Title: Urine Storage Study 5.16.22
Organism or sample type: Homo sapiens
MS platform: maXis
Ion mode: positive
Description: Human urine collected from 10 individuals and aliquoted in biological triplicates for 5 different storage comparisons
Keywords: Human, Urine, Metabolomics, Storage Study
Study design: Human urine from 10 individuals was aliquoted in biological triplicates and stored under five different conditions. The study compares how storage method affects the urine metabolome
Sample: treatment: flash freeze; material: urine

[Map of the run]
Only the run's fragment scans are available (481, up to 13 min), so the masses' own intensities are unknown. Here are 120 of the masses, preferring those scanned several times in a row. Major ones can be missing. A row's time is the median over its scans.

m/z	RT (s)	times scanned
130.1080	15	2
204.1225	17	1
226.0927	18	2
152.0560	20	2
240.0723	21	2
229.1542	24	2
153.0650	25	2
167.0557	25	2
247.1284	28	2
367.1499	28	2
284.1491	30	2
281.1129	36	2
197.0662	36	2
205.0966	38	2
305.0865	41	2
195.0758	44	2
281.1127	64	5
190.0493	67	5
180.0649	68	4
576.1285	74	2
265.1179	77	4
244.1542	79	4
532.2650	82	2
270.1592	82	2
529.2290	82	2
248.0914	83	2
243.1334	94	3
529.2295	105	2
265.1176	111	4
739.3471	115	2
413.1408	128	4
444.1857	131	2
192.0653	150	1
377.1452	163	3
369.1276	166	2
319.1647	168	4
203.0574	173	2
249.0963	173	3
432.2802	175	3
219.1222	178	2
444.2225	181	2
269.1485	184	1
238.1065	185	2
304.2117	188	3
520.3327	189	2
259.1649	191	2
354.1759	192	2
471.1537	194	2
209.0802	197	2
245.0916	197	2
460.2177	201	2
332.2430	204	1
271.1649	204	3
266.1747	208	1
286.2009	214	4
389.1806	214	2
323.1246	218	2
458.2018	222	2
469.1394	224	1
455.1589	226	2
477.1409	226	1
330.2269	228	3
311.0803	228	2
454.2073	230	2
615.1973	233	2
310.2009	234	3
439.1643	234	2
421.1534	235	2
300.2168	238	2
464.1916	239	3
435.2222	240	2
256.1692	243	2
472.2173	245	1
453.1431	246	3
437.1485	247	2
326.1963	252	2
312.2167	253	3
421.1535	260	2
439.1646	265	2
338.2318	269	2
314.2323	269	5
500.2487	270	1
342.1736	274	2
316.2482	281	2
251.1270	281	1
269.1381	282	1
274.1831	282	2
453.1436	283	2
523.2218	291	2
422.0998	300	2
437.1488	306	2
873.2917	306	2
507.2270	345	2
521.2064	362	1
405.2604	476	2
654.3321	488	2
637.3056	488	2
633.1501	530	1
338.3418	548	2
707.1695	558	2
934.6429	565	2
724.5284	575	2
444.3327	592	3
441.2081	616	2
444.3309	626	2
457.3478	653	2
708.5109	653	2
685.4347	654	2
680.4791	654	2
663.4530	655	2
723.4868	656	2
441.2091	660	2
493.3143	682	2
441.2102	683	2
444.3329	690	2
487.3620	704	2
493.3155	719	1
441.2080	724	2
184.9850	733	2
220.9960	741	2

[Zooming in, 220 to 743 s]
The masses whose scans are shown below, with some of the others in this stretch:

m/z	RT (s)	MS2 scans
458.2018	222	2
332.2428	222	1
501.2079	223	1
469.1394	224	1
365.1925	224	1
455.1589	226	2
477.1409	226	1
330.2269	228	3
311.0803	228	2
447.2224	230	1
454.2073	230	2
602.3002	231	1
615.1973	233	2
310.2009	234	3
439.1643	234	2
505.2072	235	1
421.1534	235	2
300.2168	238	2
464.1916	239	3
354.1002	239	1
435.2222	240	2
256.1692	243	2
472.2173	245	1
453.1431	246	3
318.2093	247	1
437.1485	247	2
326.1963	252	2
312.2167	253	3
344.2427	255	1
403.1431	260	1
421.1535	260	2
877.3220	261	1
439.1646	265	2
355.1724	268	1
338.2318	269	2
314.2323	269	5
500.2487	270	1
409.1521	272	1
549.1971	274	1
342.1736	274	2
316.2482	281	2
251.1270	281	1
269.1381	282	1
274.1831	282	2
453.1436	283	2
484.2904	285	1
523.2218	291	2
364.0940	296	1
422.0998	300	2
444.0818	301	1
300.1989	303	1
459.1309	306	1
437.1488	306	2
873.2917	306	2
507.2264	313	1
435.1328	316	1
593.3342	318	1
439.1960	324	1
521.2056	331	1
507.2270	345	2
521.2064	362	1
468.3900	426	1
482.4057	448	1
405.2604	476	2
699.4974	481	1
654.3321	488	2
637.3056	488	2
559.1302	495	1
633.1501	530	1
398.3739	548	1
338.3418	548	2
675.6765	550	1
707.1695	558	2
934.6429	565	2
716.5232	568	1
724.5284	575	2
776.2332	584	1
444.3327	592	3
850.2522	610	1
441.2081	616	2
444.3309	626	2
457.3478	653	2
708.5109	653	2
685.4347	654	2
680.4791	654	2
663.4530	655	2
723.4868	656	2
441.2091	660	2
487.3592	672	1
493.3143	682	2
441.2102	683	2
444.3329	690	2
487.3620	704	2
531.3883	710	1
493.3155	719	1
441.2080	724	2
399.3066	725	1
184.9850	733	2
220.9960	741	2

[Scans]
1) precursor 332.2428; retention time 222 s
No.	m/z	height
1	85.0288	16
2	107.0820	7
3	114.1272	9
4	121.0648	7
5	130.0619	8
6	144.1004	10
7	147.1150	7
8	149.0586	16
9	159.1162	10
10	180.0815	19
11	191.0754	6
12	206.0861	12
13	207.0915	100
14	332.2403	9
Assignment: Composition C17H34NO5+; not identified further. This scan alone may not settle the call. Some main peaks are unassigned, so the spectrum may be mixed.

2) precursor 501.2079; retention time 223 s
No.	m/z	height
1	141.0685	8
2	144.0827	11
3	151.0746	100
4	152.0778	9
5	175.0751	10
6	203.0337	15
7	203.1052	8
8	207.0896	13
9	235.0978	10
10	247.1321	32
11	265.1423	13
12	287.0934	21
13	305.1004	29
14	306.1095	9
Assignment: Reads as metal adduct ion.

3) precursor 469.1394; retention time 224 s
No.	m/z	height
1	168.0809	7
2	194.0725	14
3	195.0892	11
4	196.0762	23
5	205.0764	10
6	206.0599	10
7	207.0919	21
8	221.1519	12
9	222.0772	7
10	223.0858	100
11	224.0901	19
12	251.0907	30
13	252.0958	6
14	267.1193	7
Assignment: Candidate ion formulas, none certain: C22H26N2NaO6S+, score 0.08.

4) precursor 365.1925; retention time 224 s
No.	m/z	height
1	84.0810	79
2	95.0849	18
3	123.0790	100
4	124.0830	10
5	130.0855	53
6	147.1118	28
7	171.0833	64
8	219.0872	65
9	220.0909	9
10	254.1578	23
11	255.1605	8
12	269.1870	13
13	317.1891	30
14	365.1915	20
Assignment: Ion C16H33N2O3S2+, likely [M+H]+ of C16H32N2O3S2; structure open.
Possible structures for C16H32N2O3S2 [M+H]+ (probability): CSCCC(CCCCC(=O)NCCCCC(N)C(=O)O)SC (in silico) 18% | something else 82%

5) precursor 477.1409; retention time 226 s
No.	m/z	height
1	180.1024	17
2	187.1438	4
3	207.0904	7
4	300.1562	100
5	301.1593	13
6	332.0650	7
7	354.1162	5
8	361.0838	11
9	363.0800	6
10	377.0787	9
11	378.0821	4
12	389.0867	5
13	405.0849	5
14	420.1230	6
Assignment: Ion formula probably C22H23ClN6NaO3+. This ion alone may not settle the call.

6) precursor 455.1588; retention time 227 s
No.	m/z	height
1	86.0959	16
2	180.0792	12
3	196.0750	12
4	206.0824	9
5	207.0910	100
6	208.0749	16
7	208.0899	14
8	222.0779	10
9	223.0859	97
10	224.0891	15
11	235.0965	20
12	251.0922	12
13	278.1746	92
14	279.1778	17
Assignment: Ion C22H24ClN6O3+, likely [M+H]+ of C22H23ClN6O3; structure open. Likely class: Azoles. This scan alone may not settle the call.
Possible structures for C22H23ClN6O3 [M+H]+ (probability): CC(O)CC(O)c1nc(Cl)c(CO)n1Cc1ccc(-c2ccccc2-c2nn[nH]n2)cc1 (in silico) 14% | something else 86%

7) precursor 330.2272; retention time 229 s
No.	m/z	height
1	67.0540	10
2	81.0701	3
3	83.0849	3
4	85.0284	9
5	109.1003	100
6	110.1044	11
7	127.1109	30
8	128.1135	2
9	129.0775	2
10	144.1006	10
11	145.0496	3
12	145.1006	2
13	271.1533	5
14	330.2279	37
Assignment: Ion C17H32NO5+, likely [M+H]+ of C17H31NO5; structure open.

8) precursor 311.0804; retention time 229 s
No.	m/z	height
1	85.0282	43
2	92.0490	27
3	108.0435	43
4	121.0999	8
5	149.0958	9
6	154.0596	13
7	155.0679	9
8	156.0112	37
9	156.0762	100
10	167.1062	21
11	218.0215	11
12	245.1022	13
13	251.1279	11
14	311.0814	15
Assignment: Tentatively Sulfadimethoxine, COc1cc(NS(=O)(=O)c2ccc(N)cc2)nc(OC)n1 (C12H14N4O4S, [M+H]+). Likely class: Benzene and substituted derivatives.
Possible structures for C12H14N4O4S [M+H]+ (probability): Sulfadimethoxine, COc1cc(NS(=O)(=O)c2ccc(N)cc2)nc(OC)n1 58% | sulphamoprine, COc1cc(OC)nc(NS(=O)(=O)c2ccc(N)cc2)n1 15% | Sulfadoxine, COc1ncnc(NS(=O)(=O)c2ccc(N)cc2)c1OC 10% | something else 17%

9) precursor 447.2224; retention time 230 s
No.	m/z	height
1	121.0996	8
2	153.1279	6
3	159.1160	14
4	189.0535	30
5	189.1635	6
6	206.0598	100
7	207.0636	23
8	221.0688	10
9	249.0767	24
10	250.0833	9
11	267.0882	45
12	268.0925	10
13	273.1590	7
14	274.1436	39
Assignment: Composition C21H35O10+; not identified further. This scan alone may not settle the call. Some main peaks are unassigned, so the spectrum may be mixed.

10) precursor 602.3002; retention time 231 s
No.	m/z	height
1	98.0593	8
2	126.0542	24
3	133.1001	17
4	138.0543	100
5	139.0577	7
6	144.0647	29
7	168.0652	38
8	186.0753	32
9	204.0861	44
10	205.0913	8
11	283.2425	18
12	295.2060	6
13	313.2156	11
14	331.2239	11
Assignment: Ion formula probably C29H48NO10S+.

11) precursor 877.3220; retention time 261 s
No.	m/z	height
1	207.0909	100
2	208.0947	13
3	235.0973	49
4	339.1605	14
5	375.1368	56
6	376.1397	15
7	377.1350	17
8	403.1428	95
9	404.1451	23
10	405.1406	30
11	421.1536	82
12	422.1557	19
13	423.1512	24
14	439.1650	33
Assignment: Ion formula probably C44H47Cl2N12O4+. This ion alone may not settle the call.

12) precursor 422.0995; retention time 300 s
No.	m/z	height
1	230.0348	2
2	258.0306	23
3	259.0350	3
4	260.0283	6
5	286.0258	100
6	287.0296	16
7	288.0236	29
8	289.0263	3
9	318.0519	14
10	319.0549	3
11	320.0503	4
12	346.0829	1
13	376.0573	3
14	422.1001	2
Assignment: Likely O-Des[2-aminoethyl]-O-carboxymethyl dehydroamlodipine, CCOC(=O)c1c(COCC(=O)O)nc(C)c(C(=O)OC)c1-c1ccccc1Cl (C20H20ClNO7, [M+H]+). Likely class: Benzene and substituted derivatives.
Possible structures for C20H20ClNO7 [M+H]+ (probability): O-Des[2-aminoethyl]-O-carboxymethyl dehydroamlodipine, CCOC(=O)c1c(COCC(=O)O)nc(C)c(C(=O)OC)c1-c1ccccc1Cl 88% | something else 12%

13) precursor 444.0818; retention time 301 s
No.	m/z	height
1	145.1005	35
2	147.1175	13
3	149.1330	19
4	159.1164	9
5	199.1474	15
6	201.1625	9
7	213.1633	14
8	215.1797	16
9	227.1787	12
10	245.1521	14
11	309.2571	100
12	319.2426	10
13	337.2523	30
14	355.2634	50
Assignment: Appears at about the same time as scan 12, and together they fit one molecule, C20H20ClNO7, as [M+H]+ there and [M+Na]+ here. That would make the ion C20H20ClNNaO7+.

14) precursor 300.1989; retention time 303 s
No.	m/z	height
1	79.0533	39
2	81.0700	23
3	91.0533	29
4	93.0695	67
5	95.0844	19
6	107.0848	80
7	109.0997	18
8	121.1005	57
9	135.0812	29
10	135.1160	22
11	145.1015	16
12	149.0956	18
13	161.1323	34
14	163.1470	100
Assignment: Ion formula probably C16H30NO2S+.

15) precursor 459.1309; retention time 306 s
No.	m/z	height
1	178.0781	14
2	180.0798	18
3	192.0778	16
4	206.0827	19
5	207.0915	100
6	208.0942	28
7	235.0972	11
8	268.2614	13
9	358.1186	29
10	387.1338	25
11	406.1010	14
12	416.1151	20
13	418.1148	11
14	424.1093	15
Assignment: Likely Losartan carboxylic acid, CCCCc1nc(Cl)c(C(=O)O)n1Cc1ccc(-c2ccccc2-c2nn[nH]n2)cc1 (C22H21ClN6O2, [M+Na]+). Likely class: Benzene and substituted derivatives.
Possible structures for C22H21ClN6O2 [M+Na]+ (probability): Losartan carboxylic acid, CCCCc1nc(Cl)c(C(=O)O)n1Cc1ccc(-c2ccccc2-c2nn[nH]n2)cc1 84% | CCCCc1nc(Cl)c(C(=O)O)n1C(c1ccccc1)c1ccccc1-c1nn[nH]n1 5% | something else 11%

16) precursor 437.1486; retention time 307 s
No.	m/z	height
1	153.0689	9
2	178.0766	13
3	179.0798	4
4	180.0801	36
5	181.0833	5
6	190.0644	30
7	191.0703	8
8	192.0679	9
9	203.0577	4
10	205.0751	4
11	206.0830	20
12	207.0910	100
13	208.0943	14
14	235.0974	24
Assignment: Comes out with scan 15, and together they fit one molecule, C22H21ClN6O2, as [M+Na]+ there and [M+H]+ here. [M+H]+ of Losartan carboxylic acid (C22H21ClN6O2); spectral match. CCCCc1nc(Cl)c(C(=O)O)n1Cc1ccc(-c2ccccc2-c2nn[nH]n2)cc1

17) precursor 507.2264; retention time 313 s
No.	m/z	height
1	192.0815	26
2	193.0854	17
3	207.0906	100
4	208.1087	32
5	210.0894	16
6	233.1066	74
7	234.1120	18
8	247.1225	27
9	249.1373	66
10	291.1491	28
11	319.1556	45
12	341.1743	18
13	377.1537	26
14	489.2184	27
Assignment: Ion C27H32ClN6O2+, likely [M+H]+ of C27H31ClN6O2; structure open.

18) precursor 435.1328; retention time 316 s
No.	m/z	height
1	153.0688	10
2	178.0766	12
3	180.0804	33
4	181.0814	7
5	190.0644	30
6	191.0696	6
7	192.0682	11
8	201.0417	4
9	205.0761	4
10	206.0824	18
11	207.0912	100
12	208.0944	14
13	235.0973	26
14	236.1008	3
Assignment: Ion C22H20ClN6O2+, likely [M+H]+ of C22H19ClN6O2; structure open.

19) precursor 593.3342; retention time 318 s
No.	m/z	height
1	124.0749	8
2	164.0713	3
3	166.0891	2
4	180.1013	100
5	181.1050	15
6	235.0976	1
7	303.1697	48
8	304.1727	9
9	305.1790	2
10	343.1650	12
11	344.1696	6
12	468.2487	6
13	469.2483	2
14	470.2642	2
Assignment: Tentatively Urobilinogen, CCC1=C(C)C(Cc2[nH]c(Cc3[nH]c(CC4NC(=O)C(C)=C4CC)c(C)c3CCC(=O)O)c(CCC(=O)O)c2C)NC1=O (C33H44N4O6, [M+H]+).
Possible structures for C33H44N4O6 [M+H]+ (probability): Urobilinogen, CCC1=C(C)C(Cc2[nH]c(Cc3[nH]c(CC4NC(=O)C(C)=C4CC)c(C)c3CCC(=O)O)c(CCC(=O)O)c2C)NC1=O 65% | CCC1=C(C)C(Cc2[nH]c(Cc3[nH]c(CC4NC(=O)C(CC)=C4C)c(C)c3CCC(=O)O)c(CCC(=O)O)c2C)NC1=O 6% | something else 29%

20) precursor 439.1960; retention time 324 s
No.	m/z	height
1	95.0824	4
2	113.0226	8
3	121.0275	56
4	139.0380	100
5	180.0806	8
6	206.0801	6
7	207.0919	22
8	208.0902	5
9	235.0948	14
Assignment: Ion formula probably C24H23N8O+. This scan alone may not settle the call. Some main peaks are unassigned, so the spectrum may be mixed.

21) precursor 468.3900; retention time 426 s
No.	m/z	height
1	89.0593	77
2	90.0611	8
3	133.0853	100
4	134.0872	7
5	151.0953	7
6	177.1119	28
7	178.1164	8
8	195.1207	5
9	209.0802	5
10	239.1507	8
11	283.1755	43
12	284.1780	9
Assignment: Ion C24H54NO7+, likely [M+NH4]+ of C24H50O7; structure open. Likely class: Organooxygen compounds.
Possible structures for C24H50O7 [M+NH4]+ (probability): Hexaethylene glycol monododecyl ether, CCCCCCCCCCCCOCCOCCOCCOCCOCCOCCO 38% | CCCCCCCCCCC(C)OCCOCCOCCOCCOCCOCCO (in silico) 5% | something else 57%

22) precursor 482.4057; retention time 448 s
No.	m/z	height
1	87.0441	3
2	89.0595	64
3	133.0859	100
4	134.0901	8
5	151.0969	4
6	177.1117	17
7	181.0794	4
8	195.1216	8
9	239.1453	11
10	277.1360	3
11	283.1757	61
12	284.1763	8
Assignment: Ion C25H56NO7+, likely [M+NH4]+ of C25H52O7; structure open. Likely class: Organooxygen compounds.
Possible structures for C25H52O7 [M+NH4]+ (probability): CCCCCCCCCCCCCOCCOCCOCCOCCOCCOCCO 27% | CCCCCCCCCCCC(C)OCCOCCOCCOCCOCCOCCO (in silico) 8% | something else 65%

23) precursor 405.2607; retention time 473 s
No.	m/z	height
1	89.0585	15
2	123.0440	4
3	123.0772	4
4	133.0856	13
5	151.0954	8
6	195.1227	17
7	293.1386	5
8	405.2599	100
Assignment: Candidate ion formulas, none certain: C22H38NaO5+, score 0.13. Low-mass fragments fit 133.0856 C6H13O3+, 123.0440 C7H7O2+, 89.0585 C4H9O2+. Often a marker: 133.0856 (polyethylene glycol unit), 89.0585 (polyethylene glycol unit); isomers are possible.

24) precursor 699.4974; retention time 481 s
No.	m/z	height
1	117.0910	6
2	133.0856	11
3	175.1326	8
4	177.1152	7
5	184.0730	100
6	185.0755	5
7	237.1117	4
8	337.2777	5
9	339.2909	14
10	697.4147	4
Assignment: Low-mass fragments fit 133.0856 C6H13O3+, 117.0910 C6H13O2+.

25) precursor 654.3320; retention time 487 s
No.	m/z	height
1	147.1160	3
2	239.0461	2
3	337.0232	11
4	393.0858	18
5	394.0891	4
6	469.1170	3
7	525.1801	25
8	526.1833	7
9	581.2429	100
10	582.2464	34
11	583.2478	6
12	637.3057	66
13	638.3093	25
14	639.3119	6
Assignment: Ion formula probably C33H54NO8P2+. This spectrum alone may not be enough to confirm it.
Possible structures for C33H50O8P2 [M+NH4]+ (probability): CC(C)(C)c1ccc(OP2(=O)OCC3(CO2)COP(=O)(Oc2ccc(C(C)(C)C)cc2C(C)(C)C)OC3)c(C(C)(C)C)c1 30% | something else 70%

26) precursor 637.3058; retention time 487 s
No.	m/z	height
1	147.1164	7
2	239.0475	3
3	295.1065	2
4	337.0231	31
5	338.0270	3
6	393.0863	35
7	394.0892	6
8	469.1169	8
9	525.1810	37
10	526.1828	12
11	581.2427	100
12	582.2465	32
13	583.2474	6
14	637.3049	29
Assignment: Ion formula probably C33H51O8P2+.
Possible structures for C33H50O8P2 [M+H]+ (probability): CC(C)(C)c1ccc(OP2(=O)OCC3(CO2)COP(=O)(Oc2ccc(C(C)(C)C)cc2C(C)(C)C)OC3)c(C(C)(C)C)c1 47% | something else 53%

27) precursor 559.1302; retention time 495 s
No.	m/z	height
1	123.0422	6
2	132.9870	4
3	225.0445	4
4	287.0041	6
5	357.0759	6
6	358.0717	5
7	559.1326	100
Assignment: Reads as siloxane background ion. This scan alone may not settle the call.

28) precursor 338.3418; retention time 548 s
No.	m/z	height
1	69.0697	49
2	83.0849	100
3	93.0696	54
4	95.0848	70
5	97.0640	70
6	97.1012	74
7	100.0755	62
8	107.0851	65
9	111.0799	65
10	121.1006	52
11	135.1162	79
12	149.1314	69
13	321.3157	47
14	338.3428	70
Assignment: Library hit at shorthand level: FA 22:1 amide | C22H43NO | [M+H]+. Double-bond position and branching are not determined.

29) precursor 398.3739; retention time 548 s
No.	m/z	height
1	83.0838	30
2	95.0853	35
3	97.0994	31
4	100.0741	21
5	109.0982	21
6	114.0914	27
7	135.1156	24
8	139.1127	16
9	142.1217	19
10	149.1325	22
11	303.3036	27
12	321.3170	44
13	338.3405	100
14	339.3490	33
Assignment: Low-mass fragments fit 149.1325 C11H17+, 135.1156 C10H15+, 114.0914 C6H12NO+, 95.0853 C7H11+.

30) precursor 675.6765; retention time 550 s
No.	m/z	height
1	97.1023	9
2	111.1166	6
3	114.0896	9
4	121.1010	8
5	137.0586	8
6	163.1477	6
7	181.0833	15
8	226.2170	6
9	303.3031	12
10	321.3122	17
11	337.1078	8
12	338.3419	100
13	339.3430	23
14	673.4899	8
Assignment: Elutes with scan 28, and together they fit one molecule, C22H43NO, as [M+H]+ there and [2M+H]+ here. So this ion is probably C44H87N2O2+.

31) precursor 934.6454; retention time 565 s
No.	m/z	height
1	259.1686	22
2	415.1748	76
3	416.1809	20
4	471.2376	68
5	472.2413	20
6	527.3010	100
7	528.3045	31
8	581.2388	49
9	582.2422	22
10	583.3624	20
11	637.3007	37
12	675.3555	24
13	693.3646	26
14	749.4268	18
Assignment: Ion formula probably C56H88NO10+.

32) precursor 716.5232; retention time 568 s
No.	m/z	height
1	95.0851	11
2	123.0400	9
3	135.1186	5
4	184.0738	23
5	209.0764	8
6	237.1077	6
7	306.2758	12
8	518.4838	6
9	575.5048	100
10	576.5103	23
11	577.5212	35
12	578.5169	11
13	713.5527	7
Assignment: Composition C39H75NO8P+; not identified further. This scan alone may not settle the call.

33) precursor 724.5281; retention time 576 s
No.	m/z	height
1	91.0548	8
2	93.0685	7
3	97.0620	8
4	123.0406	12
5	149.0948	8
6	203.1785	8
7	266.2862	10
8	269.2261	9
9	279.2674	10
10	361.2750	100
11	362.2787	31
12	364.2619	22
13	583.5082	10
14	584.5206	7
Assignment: A weak lead: PE O-36:5, C41H74NO7P, [M+H]+.

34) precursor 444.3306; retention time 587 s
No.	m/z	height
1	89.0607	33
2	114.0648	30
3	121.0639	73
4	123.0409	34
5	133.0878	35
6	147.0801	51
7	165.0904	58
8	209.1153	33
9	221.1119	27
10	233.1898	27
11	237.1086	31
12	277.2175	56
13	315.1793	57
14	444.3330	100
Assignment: Ion formula probably C24H46NO6+.

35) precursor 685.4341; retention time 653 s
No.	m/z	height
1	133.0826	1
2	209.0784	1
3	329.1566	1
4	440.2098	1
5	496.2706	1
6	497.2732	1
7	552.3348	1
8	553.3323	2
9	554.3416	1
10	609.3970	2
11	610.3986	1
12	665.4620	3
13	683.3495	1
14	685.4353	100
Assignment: Ion formula probably C42H63NaO4P+. This ion alone may not settle the call.

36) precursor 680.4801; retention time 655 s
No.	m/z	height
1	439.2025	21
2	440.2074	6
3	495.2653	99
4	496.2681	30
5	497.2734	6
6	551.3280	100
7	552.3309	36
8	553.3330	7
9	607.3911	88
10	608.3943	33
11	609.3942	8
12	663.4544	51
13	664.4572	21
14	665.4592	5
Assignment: Likely Tris(2,4-di-tert-butylphenyl)phosphate, CC(C)(C)c1ccc(OP(=O)(Oc2ccc(C(C)(C)C)cc2C(C)(C)C)Oc2ccc(C(C)(C)C)cc2C(C)(C)C)c(C(C)(C)C)c1 (C42H63O4P, [M+NH4]+). Likely class: Organic phosphoric acids and derivatives.
Possible structures for C42H63O4P [M+NH4]+ (probability): Tris(2,4-di-tert-butylphenyl)phosphate, CC(C)(C)c1ccc(OP(=O)(Oc2ccc(C(C)(C)C)cc2C(C)(C)C)Oc2ccc(C(C)(C)C)cc2C(C)(C)C)c(C(C)(C)C)c1 80% | something else 20%

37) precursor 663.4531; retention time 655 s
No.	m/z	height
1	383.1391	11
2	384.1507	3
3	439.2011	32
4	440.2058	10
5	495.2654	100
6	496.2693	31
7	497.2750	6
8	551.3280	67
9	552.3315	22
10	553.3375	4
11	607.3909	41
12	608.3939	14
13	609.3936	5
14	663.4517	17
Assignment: Appears at about the same time as scan 36, and the two masses fit one molecule, C42H63O4P, as [M+NH4]+ there and [M+H]+ here. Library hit: Tris(2,4-di-tert-butylphenyl)phosphate; C42H63O4P; [M+H]+; CC(C)(C)c1ccc(OP(=O)(Oc2ccc(C(C)(C)C)cc2C(C)(C)C)Oc2ccc(C(C)(C)C)cc2C(C)(C)C)c(C(C)(C)C)c1. Belongs to Organic acids and derivatives / Organic phosphoric acids and derivatives.

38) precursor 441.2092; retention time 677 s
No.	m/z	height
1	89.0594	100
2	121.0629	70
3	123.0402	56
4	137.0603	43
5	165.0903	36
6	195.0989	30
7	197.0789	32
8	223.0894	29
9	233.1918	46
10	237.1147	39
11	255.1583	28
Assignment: Ion C20H34NaO9+, likely [M+Na]+ of C20H34O9; structure open. This scan alone may not settle the call.

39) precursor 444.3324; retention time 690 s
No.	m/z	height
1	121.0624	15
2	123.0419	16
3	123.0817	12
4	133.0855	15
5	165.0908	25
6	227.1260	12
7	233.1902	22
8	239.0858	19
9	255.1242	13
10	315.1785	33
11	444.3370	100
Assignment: Composition C24H46NO6+; not identified further. This scan alone may not settle the call.

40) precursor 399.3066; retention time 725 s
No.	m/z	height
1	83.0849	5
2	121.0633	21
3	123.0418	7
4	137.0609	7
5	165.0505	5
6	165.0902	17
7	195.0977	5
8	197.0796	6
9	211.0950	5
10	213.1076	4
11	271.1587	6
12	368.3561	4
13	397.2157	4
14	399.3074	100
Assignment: Low-mass fragments fit 83.0849 C6H11+.

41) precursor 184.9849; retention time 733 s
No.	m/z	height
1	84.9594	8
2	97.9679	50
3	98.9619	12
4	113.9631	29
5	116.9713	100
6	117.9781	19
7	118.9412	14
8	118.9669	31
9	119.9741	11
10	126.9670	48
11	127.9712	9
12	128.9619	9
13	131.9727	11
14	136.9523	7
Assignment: Reads as inorganic or metal-containing ion.

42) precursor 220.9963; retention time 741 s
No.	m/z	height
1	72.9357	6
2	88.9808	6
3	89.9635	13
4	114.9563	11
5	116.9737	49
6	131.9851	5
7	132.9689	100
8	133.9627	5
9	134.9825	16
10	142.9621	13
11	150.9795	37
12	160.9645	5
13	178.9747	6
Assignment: Reads as inorganic or metal-containing ion.

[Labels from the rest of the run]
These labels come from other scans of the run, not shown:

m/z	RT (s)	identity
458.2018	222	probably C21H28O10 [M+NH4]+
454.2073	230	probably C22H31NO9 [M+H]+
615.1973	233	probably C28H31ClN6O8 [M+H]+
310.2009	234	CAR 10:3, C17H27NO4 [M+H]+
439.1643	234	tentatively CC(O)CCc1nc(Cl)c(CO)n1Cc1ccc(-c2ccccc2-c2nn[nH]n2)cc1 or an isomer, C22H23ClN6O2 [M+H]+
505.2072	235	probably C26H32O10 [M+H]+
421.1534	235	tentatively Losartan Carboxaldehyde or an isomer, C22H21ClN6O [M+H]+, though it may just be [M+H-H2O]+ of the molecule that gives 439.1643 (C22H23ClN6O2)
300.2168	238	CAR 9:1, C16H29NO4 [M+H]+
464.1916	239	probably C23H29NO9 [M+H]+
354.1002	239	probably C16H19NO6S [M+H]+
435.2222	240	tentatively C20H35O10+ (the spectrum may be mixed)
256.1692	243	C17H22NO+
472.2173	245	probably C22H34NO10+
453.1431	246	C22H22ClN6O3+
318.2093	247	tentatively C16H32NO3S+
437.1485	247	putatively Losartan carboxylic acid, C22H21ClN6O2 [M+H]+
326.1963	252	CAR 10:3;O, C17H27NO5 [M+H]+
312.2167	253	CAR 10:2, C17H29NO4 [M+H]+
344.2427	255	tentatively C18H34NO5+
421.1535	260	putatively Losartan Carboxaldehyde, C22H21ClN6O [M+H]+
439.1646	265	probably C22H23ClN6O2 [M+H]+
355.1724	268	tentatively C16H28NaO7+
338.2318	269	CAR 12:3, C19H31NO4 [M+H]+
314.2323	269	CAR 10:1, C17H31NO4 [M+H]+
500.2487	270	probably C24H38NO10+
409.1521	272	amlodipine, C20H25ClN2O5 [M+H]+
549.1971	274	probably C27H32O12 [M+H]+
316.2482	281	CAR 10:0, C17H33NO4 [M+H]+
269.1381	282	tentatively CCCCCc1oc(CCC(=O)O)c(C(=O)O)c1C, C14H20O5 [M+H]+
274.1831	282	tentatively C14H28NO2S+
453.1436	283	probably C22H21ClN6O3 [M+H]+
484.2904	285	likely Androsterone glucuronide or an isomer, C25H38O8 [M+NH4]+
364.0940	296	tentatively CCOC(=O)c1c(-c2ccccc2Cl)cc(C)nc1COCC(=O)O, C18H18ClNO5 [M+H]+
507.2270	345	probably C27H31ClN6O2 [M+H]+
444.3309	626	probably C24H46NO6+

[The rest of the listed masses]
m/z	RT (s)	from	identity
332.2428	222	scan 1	probably C17H34NO5+ (the spectrum may be mixed)
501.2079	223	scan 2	probably a metal adduct ion
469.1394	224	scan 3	unknown
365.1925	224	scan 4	probably C16H32N2O3S2 [M+H]+
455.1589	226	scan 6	probably C22H23ClN6O3 [M+H]+
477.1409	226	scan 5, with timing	probably [M+Na]+ of the molecule that gives 455.1589 (C22H23ClN6O3)
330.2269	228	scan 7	probably C17H31NO5 [M+H]+
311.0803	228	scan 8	tentatively Sulfadimethoxine, C12H14N4O4S [M+H]+, often an added standard
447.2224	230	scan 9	probably C21H35O10+ (the spectrum may be mixed)
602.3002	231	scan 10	tentatively C29H48NO10S+
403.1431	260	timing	probably [M+H-H2O]+ of the molecule that gives 421.1535 (putatively Losartan Carboxaldehyde)
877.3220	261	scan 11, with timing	probably [2M+H]+ of the molecule that gives 439.1646 (C22H23ClN6O2)
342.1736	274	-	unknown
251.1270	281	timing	probably [M+H-H2O]+ of the molecule that gives 269.1381 (tentatively CCCCCc1oc(CCC(=O)O)c(C(=O)O)c1C)
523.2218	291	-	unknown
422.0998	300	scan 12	likely O-Des[2-aminoethyl]-O-carboxymethyl dehydroamlodipine, C20H20ClNO7 [M+H]+
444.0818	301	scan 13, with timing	probably [M+Na]+ of the molecule that gives 422.0998 (C20H20ClNO7)
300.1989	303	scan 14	tentatively C16H30NO2S+
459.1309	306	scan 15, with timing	probably [M+Na]+ of the molecule that gives 437.1488 (putatively Losartan carboxylic acid)
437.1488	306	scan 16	putatively Losartan carboxylic acid, C22H21ClN6O2 [M+H]+
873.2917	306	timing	probably [2M+H]+ of the molecule that gives 437.1488 (putatively Losartan carboxylic acid)
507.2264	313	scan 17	probably C27H31ClN6O2 [M+H]+
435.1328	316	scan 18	probably C22H19ClN6O2 [M+H]+
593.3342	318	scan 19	tentatively Urobilinogen, C33H44N4O6 [M+H]+
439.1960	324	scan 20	tentatively C24H23N8O+ (the spectrum may be mixed)
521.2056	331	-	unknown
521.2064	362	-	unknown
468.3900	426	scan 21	probably C24H50O7 [M+NH4]+
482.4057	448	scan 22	probably C25H52O7 [M+NH4]+, in a PEG-type series, so probably a contaminant
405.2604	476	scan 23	unknown
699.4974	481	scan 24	unknown
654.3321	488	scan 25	tentatively C33H54NO8P2+
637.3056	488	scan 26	tentatively C33H51O8P2+
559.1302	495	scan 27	probably a siloxane background ion
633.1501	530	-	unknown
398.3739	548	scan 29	unknown
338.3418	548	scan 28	putatively FA 22:1 amide, C22H43NO [M+H]+, usually a lab contaminant
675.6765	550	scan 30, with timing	probably [2M+H]+ of the molecule that gives 338.3418 (putatively FA 22:1 amide), usually a lab contaminant
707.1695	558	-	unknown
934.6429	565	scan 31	tentatively C56H88NO10+
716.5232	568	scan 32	probably C39H75NO8P+
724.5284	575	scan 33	tentatively PE O-36:5, C41H74NO7P [M+H]+
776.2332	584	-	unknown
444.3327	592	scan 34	tentatively C24H46NO6+
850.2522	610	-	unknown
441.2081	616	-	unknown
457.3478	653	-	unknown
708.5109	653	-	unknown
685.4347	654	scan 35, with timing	probably [M+Na]+ of the molecule that gives 663.4530 (putatively Tris(2,4-di-tert-butylphenyl)phosphate), usually a lab contaminant
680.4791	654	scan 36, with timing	probably [M+NH4]+ of the molecule that gives 663.4530 (putatively Tris(2,4-di-tert-butylphenyl)phosphate), usually a lab contaminant
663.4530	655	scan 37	putatively Tris(2,4-di-tert-butylphenyl)phosphate, C42H63O4P [M+H]+, usually a lab contaminant
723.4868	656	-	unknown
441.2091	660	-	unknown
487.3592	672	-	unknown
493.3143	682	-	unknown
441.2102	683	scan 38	probably C20H34O9 [M+Na]+
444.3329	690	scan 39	probably C24H46NO6+
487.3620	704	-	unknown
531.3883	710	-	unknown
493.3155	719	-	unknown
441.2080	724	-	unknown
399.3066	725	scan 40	unknown
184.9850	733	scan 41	probably an inorganic or metal-containing ion
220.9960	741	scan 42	probably an inorganic or metal-containing ion

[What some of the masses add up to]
- At 226 s, 2 masses probably come from one molecule, C22H23ClN6O3: 455.1589 [M+H]+ and 477.1409 [M+Na]+.
- At 260 s, 2 masses probably come from one molecule, putatively Losartan Carboxaldehyde (C22H21ClN6O): 421.1535 [M+H]+ and 403.1431 [M+H-H2O]+.
- At 265 s, 2 masses probably come from one molecule, C22H23ClN6O2: 439.1646 [M+H]+ and 877.3220 [2M+H]+.
- At 282 s, 2 masses probably come from one molecule, tentatively CCCCCc1oc(CCC(=O)O)c(C(=O)O)c1C (C14H20O5): 269.1381 [M+H]+ and 251.1270 [M+H-H2O]+.
- At 300 s, 2 masses probably come from one molecule, likely O-Des[2-aminoethyl]-O-carboxymethyl dehydroamlodipine (C20H20ClNO7): 422.0998 [M+H]+ and 444.0818 [M+Na]+.
- At 306 s, 3 masses probably come from one molecule, putatively Losartan carboxylic acid (C22H21ClN6O2): 437.1488 [M+H]+, 459.1309 [M+Na]+ and 873.2917 [2M+H]+.
- At 548 s, 2 masses probably come from one molecule, putatively FA 22:1 amide (C22H43NO), usually a lab contaminant: 338.3418 [M+H]+ and 675.6765 [2M+H]+.
- At 655 s, 3 masses probably come from one molecule, putatively Tris(2,4-di-tert-butylphenyl)phosphate (C42H63O4P), usually a lab contaminant: 663.4530 [M+H]+, 685.4347 [M+Na]+ and 680.4791 [M+NH4]+.